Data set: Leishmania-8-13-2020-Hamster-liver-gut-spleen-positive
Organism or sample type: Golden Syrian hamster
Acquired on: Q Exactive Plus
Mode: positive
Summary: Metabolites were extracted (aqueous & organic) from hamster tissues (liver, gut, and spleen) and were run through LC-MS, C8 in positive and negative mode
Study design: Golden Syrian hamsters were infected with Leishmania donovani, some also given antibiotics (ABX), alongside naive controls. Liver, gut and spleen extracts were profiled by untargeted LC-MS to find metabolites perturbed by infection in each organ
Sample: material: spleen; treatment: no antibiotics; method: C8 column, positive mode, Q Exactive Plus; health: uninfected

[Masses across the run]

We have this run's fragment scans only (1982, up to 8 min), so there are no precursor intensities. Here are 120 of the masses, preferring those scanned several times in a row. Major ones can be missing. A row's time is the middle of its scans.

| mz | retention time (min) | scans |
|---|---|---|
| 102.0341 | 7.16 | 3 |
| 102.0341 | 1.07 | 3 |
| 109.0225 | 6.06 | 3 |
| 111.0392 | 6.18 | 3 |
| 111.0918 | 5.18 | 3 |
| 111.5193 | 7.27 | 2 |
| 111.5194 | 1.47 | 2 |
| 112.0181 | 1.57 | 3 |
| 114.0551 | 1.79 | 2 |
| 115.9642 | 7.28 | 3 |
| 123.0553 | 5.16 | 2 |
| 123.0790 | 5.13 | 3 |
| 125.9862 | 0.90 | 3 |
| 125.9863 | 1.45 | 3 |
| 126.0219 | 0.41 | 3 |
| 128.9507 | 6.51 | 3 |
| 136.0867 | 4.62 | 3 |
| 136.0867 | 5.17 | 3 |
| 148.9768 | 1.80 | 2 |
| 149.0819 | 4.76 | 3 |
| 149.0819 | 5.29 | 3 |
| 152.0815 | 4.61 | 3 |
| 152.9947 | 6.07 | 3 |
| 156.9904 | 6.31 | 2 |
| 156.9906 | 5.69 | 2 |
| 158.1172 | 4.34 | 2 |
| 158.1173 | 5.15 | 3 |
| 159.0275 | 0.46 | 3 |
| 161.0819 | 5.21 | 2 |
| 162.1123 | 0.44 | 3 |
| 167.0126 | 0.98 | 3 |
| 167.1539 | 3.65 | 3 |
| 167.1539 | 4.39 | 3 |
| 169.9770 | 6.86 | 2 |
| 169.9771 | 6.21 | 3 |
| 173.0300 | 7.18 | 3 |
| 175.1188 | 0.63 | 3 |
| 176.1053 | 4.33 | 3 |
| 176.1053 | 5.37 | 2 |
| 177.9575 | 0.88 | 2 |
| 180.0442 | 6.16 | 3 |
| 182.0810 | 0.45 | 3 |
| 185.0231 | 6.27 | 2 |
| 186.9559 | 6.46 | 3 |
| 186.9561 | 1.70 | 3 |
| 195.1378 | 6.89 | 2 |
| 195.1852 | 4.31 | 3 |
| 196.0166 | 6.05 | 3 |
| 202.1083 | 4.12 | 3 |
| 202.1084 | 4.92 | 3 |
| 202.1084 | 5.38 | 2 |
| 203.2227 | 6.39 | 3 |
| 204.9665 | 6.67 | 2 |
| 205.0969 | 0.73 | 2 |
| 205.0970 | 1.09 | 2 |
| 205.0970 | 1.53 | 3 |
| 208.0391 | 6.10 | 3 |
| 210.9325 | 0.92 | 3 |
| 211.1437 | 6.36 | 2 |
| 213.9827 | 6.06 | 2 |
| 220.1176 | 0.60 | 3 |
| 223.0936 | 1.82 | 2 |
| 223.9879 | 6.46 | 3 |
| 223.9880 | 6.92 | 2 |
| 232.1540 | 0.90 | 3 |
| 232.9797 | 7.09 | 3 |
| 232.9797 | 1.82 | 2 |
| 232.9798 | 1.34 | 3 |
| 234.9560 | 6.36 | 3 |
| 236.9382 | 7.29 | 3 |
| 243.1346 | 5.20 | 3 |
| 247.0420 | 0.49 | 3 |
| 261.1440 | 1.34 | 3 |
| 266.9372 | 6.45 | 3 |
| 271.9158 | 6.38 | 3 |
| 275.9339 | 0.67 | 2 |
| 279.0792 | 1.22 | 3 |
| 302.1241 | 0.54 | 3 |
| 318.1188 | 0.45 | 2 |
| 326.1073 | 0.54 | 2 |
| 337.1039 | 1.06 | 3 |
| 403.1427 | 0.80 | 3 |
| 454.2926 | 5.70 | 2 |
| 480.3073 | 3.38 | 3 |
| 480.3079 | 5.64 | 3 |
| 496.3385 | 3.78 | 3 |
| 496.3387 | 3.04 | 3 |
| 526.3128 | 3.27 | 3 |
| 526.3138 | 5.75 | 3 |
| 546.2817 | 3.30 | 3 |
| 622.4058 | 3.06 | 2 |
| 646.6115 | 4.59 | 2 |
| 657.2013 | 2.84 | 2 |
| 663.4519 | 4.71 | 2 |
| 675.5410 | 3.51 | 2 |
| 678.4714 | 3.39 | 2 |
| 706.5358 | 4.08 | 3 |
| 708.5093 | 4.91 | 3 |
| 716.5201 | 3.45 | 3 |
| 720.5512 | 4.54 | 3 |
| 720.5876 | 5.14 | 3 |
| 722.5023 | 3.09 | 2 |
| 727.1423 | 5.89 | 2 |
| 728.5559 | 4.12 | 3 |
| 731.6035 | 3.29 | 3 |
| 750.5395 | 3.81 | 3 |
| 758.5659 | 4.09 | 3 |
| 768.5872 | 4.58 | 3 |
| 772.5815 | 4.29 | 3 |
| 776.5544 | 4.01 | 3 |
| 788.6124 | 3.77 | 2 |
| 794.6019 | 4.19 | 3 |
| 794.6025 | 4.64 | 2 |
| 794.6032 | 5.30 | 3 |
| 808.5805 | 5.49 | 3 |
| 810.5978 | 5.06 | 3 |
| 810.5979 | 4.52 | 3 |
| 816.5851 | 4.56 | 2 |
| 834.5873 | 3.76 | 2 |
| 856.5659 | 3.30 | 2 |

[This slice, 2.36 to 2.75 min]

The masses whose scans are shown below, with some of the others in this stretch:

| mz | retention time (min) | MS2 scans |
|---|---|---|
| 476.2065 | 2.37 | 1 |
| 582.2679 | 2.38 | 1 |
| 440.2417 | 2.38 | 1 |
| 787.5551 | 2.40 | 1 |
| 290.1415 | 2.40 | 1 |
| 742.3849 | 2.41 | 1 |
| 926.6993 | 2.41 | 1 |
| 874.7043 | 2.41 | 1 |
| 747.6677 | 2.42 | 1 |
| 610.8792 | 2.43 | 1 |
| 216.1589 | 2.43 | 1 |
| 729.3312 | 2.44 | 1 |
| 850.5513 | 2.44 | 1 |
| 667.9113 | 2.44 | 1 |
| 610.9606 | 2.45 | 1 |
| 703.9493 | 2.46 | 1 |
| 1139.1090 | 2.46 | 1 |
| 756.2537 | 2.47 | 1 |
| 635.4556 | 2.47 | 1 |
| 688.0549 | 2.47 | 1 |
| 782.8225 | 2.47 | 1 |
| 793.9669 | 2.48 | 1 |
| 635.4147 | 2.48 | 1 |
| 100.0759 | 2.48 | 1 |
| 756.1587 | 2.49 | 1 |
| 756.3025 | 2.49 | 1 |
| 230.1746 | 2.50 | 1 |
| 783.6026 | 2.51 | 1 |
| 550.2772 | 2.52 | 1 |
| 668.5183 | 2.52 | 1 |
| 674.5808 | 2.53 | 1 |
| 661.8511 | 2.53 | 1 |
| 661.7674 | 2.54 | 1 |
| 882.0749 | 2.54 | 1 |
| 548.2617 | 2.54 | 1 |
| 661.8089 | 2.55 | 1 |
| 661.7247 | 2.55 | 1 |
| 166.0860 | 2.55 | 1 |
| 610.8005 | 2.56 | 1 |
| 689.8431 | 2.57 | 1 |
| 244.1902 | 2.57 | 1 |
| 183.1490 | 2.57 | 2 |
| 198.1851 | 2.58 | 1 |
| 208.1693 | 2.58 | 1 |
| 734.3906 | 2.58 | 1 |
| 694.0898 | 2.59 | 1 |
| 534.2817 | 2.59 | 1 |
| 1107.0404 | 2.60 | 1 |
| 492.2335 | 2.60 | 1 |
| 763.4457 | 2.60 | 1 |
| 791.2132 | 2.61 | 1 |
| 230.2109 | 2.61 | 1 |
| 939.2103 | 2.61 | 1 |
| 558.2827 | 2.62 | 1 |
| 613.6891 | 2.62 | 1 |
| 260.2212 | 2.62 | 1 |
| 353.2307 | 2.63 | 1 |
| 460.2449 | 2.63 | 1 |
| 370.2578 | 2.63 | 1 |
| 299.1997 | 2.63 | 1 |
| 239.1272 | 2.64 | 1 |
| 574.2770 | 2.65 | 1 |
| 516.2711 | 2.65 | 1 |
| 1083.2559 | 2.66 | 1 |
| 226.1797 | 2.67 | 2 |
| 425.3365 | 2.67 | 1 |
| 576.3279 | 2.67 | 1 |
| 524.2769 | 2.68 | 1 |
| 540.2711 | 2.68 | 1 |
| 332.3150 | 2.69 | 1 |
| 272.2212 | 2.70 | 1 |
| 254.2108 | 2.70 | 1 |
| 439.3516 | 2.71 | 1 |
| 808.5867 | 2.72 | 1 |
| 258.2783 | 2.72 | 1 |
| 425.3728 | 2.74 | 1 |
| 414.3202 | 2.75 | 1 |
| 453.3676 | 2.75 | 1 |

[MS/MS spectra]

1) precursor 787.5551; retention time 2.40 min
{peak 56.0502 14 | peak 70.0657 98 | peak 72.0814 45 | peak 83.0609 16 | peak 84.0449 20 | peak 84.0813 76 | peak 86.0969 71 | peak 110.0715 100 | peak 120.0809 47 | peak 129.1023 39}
Small ions: 120.0809 C8H10N+, 110.0715 C5H8N3+, 86.0969 C5H12N+, 84.0813 C5H10N+, 84.0449 C4H6NO+, 83.0609 C4H7N2+, 72.0814 C4H10N+, 70.0657 C4H8N+, 56.0502 C3H6N+. Formula: undetermined. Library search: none.

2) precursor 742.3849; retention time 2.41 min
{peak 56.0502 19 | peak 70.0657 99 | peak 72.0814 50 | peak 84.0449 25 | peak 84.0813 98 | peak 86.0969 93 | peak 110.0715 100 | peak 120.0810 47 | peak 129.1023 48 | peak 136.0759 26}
Small ions: 120.0810 C8H10N+, 110.0715 C5H8N3+, 86.0969 C5H12N+, 84.0813 C5H10N+, 84.0449 C4H6NO+, 72.0814 C4H10N+, 70.0657 C4H8N+, 56.0502 C3H6N+. Formula: undetermined. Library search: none.

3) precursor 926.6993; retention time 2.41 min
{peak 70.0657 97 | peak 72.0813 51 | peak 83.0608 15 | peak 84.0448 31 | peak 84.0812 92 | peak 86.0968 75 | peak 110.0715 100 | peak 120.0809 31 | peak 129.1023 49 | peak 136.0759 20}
Small ions: 120.0809 C8H10N+, 110.0715 C5H8N3+, 86.0968 C5H12N+, 84.0812 C5H10N+, 84.0448 C4H6NO+, 83.0608 C4H7N2+, 72.0813 C4H10N+, 70.0657 C4H8N+. Formula: undetermined. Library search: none.

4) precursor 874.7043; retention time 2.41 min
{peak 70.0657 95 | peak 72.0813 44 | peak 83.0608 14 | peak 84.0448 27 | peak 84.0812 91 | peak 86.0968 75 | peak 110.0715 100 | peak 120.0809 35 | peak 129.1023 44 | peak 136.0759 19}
Small ions: 120.0809 C8H10N+, 110.0715 C5H8N3+, 86.0968 C5H12N+, 84.0812 C5H10N+, 84.0448 C4H6NO+, 83.0608 C4H7N2+, 72.0813 C4H10N+, 70.0657 C4H8N+. Formula: undetermined. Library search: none.

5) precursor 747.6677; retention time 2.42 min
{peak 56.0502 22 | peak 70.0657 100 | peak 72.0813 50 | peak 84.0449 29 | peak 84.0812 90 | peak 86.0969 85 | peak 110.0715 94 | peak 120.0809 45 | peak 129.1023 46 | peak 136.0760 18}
Small ions: 120.0809 C8H10N+, 110.0715 C5H8N3+, 86.0969 C5H12N+, 84.0812 C5H10N+, 84.0449 C4H6NO+, 72.0813 C4H10N+, 70.0657 C4H8N+, 56.0502 C3H6N+. Formula: undetermined. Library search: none.

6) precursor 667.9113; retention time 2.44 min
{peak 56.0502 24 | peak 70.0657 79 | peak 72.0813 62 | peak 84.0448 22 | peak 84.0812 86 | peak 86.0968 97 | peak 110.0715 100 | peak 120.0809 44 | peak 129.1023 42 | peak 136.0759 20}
Small ions: 120.0809 C8H10N+, 110.0715 C5H8N3+, 86.0968 C5H12N+, 84.0812 C5H10N+, 84.0448 C4H6NO+, 72.0813 C4H10N+, 70.0657 C4H8N+, 56.0502 C3H6N+. Formula: undetermined. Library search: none.

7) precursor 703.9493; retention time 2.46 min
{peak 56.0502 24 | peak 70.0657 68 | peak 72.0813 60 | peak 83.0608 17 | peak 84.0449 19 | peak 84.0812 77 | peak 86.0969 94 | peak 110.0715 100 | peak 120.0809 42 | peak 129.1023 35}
Small ions: 120.0809 C8H10N+, 110.0715 C5H8N3+, 86.0969 C5H12N+, 84.0812 C5H10N+, 84.0449 C4H6NO+, 83.0608 C4H7N2+, 72.0813 C4H10N+, 70.0657 C4H8N+, 56.0502 C3H6N+. Formula: undetermined. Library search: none.

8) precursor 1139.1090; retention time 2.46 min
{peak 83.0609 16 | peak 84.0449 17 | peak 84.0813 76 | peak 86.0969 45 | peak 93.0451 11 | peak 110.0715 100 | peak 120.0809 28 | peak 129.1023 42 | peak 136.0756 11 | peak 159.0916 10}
Small ions: 159.0916 C10H11N2+, 120.0809 C8H10N+, 110.0715 C5H8N3+, 93.0451 C5H5N2+, 86.0969 C5H12N+, 84.0813 C5H10N+, 84.0449 C4H6NO+, 83.0609 C4H7N2+. Formula: undetermined. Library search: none.

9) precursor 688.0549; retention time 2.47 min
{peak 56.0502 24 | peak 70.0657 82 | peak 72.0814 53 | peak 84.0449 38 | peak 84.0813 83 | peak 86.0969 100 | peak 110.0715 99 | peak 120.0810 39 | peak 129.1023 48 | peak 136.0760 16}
Small ions: 120.0810 C8H10N+, 110.0715 C5H8N3+, 86.0969 C5H12N+, 84.0813 C5H10N+, 84.0449 C4H6NO+, 72.0814 C4H10N+, 70.0657 C4H8N+, 56.0502 C3H6N+. Formula: undetermined. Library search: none.

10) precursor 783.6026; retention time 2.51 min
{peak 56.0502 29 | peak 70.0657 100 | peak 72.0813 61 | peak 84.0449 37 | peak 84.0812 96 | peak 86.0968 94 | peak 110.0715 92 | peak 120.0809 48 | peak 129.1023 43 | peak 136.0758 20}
Small ions: 120.0809 C8H10N+, 110.0715 C5H8N3+, 86.0968 C5H12N+, 84.0812 C5H10N+, 84.0449 C4H6NO+, 72.0813 C4H10N+, 70.0657 C4H8N+, 56.0502 C3H6N+. Formula: undetermined. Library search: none.

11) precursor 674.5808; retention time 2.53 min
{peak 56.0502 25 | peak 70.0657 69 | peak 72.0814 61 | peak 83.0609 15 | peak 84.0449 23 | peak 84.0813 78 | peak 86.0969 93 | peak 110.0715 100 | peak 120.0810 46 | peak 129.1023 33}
Small ions: 120.0810 C8H10N+, 110.0715 C5H8N3+, 86.0969 C5H12N+, 84.0813 C5H10N+, 84.0449 C4H6NO+, 83.0609 C4H7N2+, 72.0814 C4H10N+, 70.0657 C4H8N+, 56.0502 C3H6N+. Ranked ion formulas (unconfirmed): C41H76N3O4+ 0.33. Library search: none.

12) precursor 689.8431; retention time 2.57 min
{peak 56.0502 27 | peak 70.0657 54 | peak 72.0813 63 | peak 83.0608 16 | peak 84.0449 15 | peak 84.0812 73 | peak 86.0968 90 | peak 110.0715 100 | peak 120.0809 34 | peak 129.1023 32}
Small ions: 120.0809 C8H10N+, 110.0715 C5H8N3+, 86.0968 C5H12N+, 84.0812 C5H10N+, 84.0449 C4H6NO+, 83.0608 C4H7N2+, 72.0813 C4H10N+, 70.0657 C4H8N+, 56.0502 C3H6N+. Formula: undetermined. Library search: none.

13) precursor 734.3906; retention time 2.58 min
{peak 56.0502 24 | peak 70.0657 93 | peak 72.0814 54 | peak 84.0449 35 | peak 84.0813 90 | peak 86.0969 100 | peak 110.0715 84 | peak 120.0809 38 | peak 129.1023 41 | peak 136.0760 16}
Small ions: 120.0809 C8H10N+, 110.0715 C5H8N3+, 86.0969 C5H12N+, 84.0813 C5H10N+, 84.0449 C4H6NO+, 72.0814 C4H10N+, 70.0657 C4H8N+, 56.0502 C3H6N+. Formula: undetermined. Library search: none.

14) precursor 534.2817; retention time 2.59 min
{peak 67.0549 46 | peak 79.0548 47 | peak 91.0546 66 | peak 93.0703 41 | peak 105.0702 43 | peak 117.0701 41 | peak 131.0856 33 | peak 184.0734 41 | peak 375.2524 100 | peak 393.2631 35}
Tentative composition C25H45NO9P+. Estimated probability 0.52.
Assigned peaks:
  67.0549: C5H7+
  79.0548: C6H7+
  91.0546: C7H7+
  93.0703: C7H9+
  105.0702: C8H9+
  117.0701: C9H9+
  131.0856: C10H11+
  184.0734: C5H15NO4P+
  375.2524: C23H35O4+
  393.2631: C23H37O5+

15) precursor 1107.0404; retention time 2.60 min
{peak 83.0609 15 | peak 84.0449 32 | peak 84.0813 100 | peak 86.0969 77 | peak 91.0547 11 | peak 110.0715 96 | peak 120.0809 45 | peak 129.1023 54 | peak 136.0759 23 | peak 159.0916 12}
Small ions: 159.0916 C10H11N2+, 120.0809 C8H10N+, 110.0715 C5H8N3+, 91.0547 C7H7+, 86.0969 C5H12N+, 84.0813 C5H10N+, 84.0449 C4H6NO+, 83.0609 C4H7N2+. Formula: undetermined. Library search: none.

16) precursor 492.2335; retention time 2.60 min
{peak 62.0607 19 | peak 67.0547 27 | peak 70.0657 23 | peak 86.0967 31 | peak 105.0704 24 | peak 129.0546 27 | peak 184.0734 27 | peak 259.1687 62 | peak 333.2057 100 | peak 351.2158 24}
Tentative composition C21H38N3O8S+. A better scan would help confirm this. Estimated probability 0.82.
Assigned peaks:
  62.0607: C2H8NO+
  67.0547: C5H7+
  70.0657: C4H8N+
  86.0967: C5H12N+
  105.0704: C8H9+
  129.0546: C6H9O3+

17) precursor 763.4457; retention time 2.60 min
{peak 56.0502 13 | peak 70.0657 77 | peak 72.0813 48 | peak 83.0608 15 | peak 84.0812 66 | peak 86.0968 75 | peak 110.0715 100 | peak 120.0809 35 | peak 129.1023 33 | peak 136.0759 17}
Small ions: 120.0809 C8H10N+, 110.0715 C5H8N3+, 86.0968 C5H12N+, 84.0812 C5H10N+, 83.0608 C4H7N2+, 72.0813 C4H10N+, 70.0657 C4H8N+, 56.0502 C3H6N+. Formula: undetermined. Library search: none.

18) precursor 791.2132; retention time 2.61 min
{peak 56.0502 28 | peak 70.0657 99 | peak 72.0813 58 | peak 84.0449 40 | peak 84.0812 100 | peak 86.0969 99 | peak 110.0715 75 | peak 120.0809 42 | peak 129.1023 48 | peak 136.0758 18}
Small ions: 120.0809 C8H10N+, 110.0715 C5H8N3+, 86.0969 C5H12N+, 84.0812 C5H10N+, 84.0449 C4H6NO+, 72.0813 C4H10N+, 70.0657 C4H8N+, 56.0502 C3H6N+. Formula: undetermined. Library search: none.

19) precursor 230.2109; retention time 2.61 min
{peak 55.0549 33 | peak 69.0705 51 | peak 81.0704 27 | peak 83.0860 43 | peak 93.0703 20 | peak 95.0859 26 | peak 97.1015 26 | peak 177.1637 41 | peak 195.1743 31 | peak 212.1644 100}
Ion C13H28NO2+, likely [M+H]+ of C13H27NO2; structure open. Estimated probability 0.80.
Candidates for C13H27NO2 [M+H]+, with the chance of each:
  NC(=O)CCCCCCCCCCCCO (in silico) (7%)
  13-amino-tridecanoic acid, NCCCCCCCCCCCCC(=O)O (5%)
  12-aminotridecanoic acid, CC(N)CCCCCCCCCCC(=O)O (5%)
  none of these (83%)
Assigned peaks:
  55.0549: C4H7+
  69.0705: C5H9+
  81.0704: C6H9+
  83.0860: C6H11+
  93.0703: C7H9+
  95.0859: C7H11+
  97.1015: C7H13+
  177.1637: C13H21+ (2 H2O + NH3 lost)
  195.1743: C13H23O+ (H2O + NH3 lost)

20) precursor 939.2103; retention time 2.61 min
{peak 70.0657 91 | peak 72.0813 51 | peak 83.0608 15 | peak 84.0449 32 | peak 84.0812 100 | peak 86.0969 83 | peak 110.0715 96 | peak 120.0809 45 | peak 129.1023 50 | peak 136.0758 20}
Small ions: 120.0809 C8H10N+, 110.0715 C5H8N3+, 86.0969 C5H12N+, 84.0812 C5H10N+, 84.0449 C4H6NO+, 83.0608 C4H7N2+, 72.0813 C4H10N+, 70.0657 C4H8N+. Formula: undetermined. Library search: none.

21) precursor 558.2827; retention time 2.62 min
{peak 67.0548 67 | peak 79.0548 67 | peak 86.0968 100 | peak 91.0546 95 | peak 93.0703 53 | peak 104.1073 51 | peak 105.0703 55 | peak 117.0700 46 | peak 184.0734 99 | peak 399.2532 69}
Ranked ion formulas (unconfirmed): C27H45NO9P+ 0.85. The first would be C27H44NO9P as [M+H]+. Assuming C27H45NO9P+: peaks explained: 184.0734 C5H15NO4P+, 117.0700 C9H9+, 105.0703 C8H9+, 104.1073 C5H14NO+, 93.0703 C7H9+, 91.0546 C7H7+, 86.0968 C5H12N+, 79.0548 C6H7+, 67.0548 C5H7+. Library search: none.

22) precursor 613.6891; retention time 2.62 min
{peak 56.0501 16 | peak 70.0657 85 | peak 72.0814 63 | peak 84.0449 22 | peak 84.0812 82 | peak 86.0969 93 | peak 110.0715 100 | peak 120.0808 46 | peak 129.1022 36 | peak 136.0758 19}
Small ions: 120.0808 C8H10N+, 110.0715 C5H8N3+, 86.0969 C5H12N+, 84.0812 C5H10N+, 84.0449 C4H6NO+, 72.0814 C4H10N+, 70.0657 C4H8N+, 56.0501 C3H6N+. Formula: undetermined. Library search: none.

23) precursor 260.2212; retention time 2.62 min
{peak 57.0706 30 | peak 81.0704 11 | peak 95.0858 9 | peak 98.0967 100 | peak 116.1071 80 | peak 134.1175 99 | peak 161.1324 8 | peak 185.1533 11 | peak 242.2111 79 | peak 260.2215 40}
Tentatively N,N-bis(2-hydroxypropyl)octanamide, CCCCCCCC(=O)N(CC(C)O)CC(C)O (C14H29NO3, [M+H]+). Estimated probability 0.65.
Candidates for C14H29NO3 [M+H]+, with the chance of each:
  N,N-bis(2-hydroxypropyl)octanamide, CCCCCCCC(=O)N(CC(C)O)CC(C)O (65%)
  none of these (35%)
Assigned peaks:
  57.0706: C4H9+
  81.0704: C6H9+
  95.0858: C7H11+
  98.0967: C6H12N+
  116.1071: C6H14NO+
  134.1175: C6H16NO2+
  161.1324: C12H17+
  185.1533: C11H21O2+ (C3H9NO lost)
  242.2111: C14H28NO2+ (H2O lost)
  260.2215: precursor

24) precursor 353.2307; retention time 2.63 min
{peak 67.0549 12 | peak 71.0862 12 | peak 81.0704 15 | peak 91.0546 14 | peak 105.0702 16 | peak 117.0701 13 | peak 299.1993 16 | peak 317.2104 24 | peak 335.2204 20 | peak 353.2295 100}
Precursor loses 2 H2O to 317.2104, 3 H2O to 299.1993. Small ions: 117.0701 C9H9+, 105.0702 C8H9+, 91.0546 C7H7+, 81.0704 C6H9+, 71.0862 C5H11+, 67.0549 C5H7+. Formula: undetermined. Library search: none.

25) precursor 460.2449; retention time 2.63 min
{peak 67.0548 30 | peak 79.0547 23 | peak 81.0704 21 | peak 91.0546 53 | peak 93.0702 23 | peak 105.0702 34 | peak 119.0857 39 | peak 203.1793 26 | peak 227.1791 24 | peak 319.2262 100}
Tentative composition C22H39NO7P+. Estimated probability 0.87.
Assigned peaks:
  67.0548: C5H7+
  79.0547: C6H7+
  81.0704: C6H9+
  91.0546: C7H7+
  93.0702: C7H9+
  105.0702: C8H9+
  119.0857: C9H11+
  203.1793: C15H23+
  227.1791: C17H23+
  319.2262: C20H31O3+

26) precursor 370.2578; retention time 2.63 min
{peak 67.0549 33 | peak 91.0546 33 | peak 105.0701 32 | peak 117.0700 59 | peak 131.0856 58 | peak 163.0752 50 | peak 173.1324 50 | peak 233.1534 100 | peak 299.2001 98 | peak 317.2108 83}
The ion is C20H36NO5+. Estimated probability 1.00.
Assigned peaks:
  67.0549: C5H7+
  91.0546: C7H7+
  105.0701: C8H9+
  117.0700: C9H9+
  131.0856: C10H11+
  163.0752: C10H11O2+
  173.1324: C13H17+
  299.2001: C20H27O2+
  317.2108: C20H29O3+ (2 H2O + NH3 lost)

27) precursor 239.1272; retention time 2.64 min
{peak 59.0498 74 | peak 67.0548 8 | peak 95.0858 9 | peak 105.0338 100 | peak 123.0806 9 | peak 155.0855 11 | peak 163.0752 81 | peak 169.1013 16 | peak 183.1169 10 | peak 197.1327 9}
Ion C13H19O4+, likely [M+H]+ of C13H18O4; structure open. Estimated probability 0.89.
Assigned peaks:
  59.0498: C3H7O+
  67.0548: C5H7+
  95.0858: C7H11+
  105.0338: C7H5O+
  123.0806: C8H11O+
  155.0855: C12H11+
  163.0752: C10H11O2+ (C3H8O2 lost)

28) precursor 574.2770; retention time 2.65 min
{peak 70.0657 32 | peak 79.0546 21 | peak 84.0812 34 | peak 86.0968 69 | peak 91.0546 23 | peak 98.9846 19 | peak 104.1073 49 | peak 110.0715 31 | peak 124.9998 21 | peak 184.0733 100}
Small ions: 110.0715 C5H8N3+, 104.1073 C5H14NO+, 91.0546 C7H7+, 86.0968 C5H12N+, 84.0812 C5H10N+, 79.0546 C6H7+, 70.0657 C4H8N+. Ranked ion formulas (unconfirmed): C30H41KN5O4+ 0.37. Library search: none.

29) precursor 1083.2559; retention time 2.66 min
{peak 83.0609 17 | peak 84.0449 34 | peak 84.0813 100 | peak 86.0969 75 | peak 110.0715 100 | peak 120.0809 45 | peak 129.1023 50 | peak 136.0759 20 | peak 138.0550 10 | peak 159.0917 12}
Small ions: 159.0917 C10H11N2+, 120.0809 C8H10N+, 110.0715 C5H8N3+, 86.0969 C5H12N+, 84.0813 C5H10N+, 84.0449 C4H6NO+, 83.0609 C4H7N2+. Formula: undetermined. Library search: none.

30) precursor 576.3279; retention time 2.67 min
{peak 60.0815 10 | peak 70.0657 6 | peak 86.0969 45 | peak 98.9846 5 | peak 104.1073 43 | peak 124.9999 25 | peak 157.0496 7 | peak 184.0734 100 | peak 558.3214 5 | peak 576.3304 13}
Ion C28H51NO9P+, likely [M+H]+ of C28H50NO9P; structure open. Estimated probability 0.94.
Assigned peaks:
  60.0815: C3H10N+
  70.0657: C4H8N+
  86.0969: C5H12N+
  98.9846: H4O4P+
  104.1073: C5H14NO+
  124.9999: C2H6O4P+
  157.0496: C7H9O4+
  184.0734: C5H15NO4P+
  558.3214: C28H49NO8P+ (H2O lost)
  576.3304: precursor

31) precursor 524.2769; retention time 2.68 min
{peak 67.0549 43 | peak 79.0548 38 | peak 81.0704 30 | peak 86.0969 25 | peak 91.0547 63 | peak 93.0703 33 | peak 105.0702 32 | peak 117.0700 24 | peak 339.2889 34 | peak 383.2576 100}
Ranked ion formulas (unconfirmed): C27H43NO7P+ 0.58. The first would be C27H42NO7P as [M+H]+. Assuming C27H43NO7P+: assigned product ions: 339.2889 C21H39O3+, 117.0700 C9H9+, 105.0702 C8H9+, 93.0703 C7H9+, 91.0547 C7H7+, 86.0969 C5H12N+, 81.0704 C6H9+, 79.0548 C6H7+, 67.0549 C5H7+. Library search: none.

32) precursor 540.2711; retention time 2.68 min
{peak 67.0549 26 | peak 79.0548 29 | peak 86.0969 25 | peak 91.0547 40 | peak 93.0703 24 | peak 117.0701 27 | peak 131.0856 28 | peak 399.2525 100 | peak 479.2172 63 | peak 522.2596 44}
Precursor loses C2H8NO4P to 399.2525. Small ions: 131.0856 C10H11+, 117.0701 C9H9+, 93.0703 C7H9+, 91.0547 C7H7+, 86.0969 C5H12N+, 79.0548 C6H7+, 67.0549 C5H7+. Ranked ion formulas (unconfirmed): C29H38N3O7+ 0.10. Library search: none.

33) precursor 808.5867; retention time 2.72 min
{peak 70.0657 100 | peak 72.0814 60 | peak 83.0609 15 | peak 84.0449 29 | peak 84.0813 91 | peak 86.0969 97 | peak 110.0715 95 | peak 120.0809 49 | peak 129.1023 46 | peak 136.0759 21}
Small ions: 120.0809 C8H10N+, 110.0715 C5H8N3+, 86.0969 C5H12N+, 84.0813 C5H10N+, 84.0449 C4H6NO+, 83.0609 C4H7N2+, 72.0814 C4H10N+, 70.0657 C4H8N+. Formula: undetermined. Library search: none.

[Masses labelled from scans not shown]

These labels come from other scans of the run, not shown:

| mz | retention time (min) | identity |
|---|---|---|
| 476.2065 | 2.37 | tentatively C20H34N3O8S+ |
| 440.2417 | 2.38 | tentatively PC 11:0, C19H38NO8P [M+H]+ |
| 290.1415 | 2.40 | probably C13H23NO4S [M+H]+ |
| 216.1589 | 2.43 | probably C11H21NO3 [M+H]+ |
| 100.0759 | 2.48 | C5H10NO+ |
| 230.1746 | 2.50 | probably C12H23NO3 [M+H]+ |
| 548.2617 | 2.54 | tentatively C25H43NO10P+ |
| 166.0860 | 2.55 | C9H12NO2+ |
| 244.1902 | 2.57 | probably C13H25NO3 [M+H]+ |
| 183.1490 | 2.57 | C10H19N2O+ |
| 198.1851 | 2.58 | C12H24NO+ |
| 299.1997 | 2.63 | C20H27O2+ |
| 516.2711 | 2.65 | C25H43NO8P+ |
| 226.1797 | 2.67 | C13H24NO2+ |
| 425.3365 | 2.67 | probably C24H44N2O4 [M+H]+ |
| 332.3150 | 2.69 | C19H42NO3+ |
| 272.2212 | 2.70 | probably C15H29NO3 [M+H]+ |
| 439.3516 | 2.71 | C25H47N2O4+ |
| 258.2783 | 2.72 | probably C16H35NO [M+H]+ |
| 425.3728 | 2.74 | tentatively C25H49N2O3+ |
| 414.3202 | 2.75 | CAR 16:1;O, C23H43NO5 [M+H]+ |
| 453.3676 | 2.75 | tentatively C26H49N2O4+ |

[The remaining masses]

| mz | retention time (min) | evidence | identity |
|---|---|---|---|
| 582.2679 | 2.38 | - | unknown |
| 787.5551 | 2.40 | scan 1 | unknown |
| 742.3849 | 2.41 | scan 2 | unknown |
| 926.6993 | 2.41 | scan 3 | unknown |
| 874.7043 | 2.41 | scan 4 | unknown |
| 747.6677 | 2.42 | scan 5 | unknown |
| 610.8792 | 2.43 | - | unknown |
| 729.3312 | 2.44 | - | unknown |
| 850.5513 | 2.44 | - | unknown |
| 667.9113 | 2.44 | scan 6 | unknown |
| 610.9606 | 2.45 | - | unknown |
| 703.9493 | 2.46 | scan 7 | unknown |
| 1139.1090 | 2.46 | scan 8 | unknown |
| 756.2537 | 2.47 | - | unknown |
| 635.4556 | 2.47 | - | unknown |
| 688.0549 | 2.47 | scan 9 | unknown |
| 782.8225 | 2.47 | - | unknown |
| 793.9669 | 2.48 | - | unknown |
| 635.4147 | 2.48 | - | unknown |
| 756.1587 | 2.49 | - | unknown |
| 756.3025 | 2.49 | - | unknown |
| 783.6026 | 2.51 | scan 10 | unknown |
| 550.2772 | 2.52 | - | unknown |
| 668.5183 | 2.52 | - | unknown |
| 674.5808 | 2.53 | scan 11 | unknown |
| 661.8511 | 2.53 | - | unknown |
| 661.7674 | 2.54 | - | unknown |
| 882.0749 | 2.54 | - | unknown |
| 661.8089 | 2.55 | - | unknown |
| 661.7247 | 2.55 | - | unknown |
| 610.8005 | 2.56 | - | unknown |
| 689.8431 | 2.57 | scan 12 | unknown |
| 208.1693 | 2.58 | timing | probably [M+H-2H2O]+ of the molecule that gives 244.1902 (C13H25NO3) |
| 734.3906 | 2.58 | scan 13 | unknown |
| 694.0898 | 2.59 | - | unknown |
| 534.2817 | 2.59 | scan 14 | tentatively C25H45NO9P+ |
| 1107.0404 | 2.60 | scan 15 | unknown |
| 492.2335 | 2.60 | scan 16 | tentatively C21H38N3O8S+ |
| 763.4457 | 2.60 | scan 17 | unknown |
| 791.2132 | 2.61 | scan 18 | unknown |
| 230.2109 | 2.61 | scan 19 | probably C13H27NO2 [M+H]+ |
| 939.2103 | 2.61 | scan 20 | unknown |
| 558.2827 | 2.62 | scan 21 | unknown |
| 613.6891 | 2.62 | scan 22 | unknown |
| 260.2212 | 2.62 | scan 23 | tentatively N,N-bis(2-hydroxypropyl)octanamide, C14H29NO3 [M+H]+, usually a lab contaminant |
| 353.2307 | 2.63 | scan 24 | unknown |
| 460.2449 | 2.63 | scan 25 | tentatively C22H39NO7P+ |
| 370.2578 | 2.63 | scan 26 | C20H36NO5+ |
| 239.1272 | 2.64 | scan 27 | probably C13H18O4 [M+H]+ |
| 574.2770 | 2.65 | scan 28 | unknown |
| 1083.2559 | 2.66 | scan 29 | unknown |
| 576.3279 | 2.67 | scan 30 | probably C28H50NO9P [M+H]+ |
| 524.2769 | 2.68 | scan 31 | unknown |
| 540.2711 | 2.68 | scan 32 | unknown |
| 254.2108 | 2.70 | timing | probably [M+H-H2O]+ of the molecule that gives 272.2212 (C15H29NO3) |
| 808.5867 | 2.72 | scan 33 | unknown |

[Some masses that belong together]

- At 2.57 min, 2 masses probably come from one molecule, C13H25NO3: 244.1902 [M+H]+ and 208.1693 [M+H-2H2O]+.
- At 2.70 min, 2 masses probably come from one molecule, C15H29NO3: 272.2212 [M+H]+ and 254.2108 [M+H-H2O]+.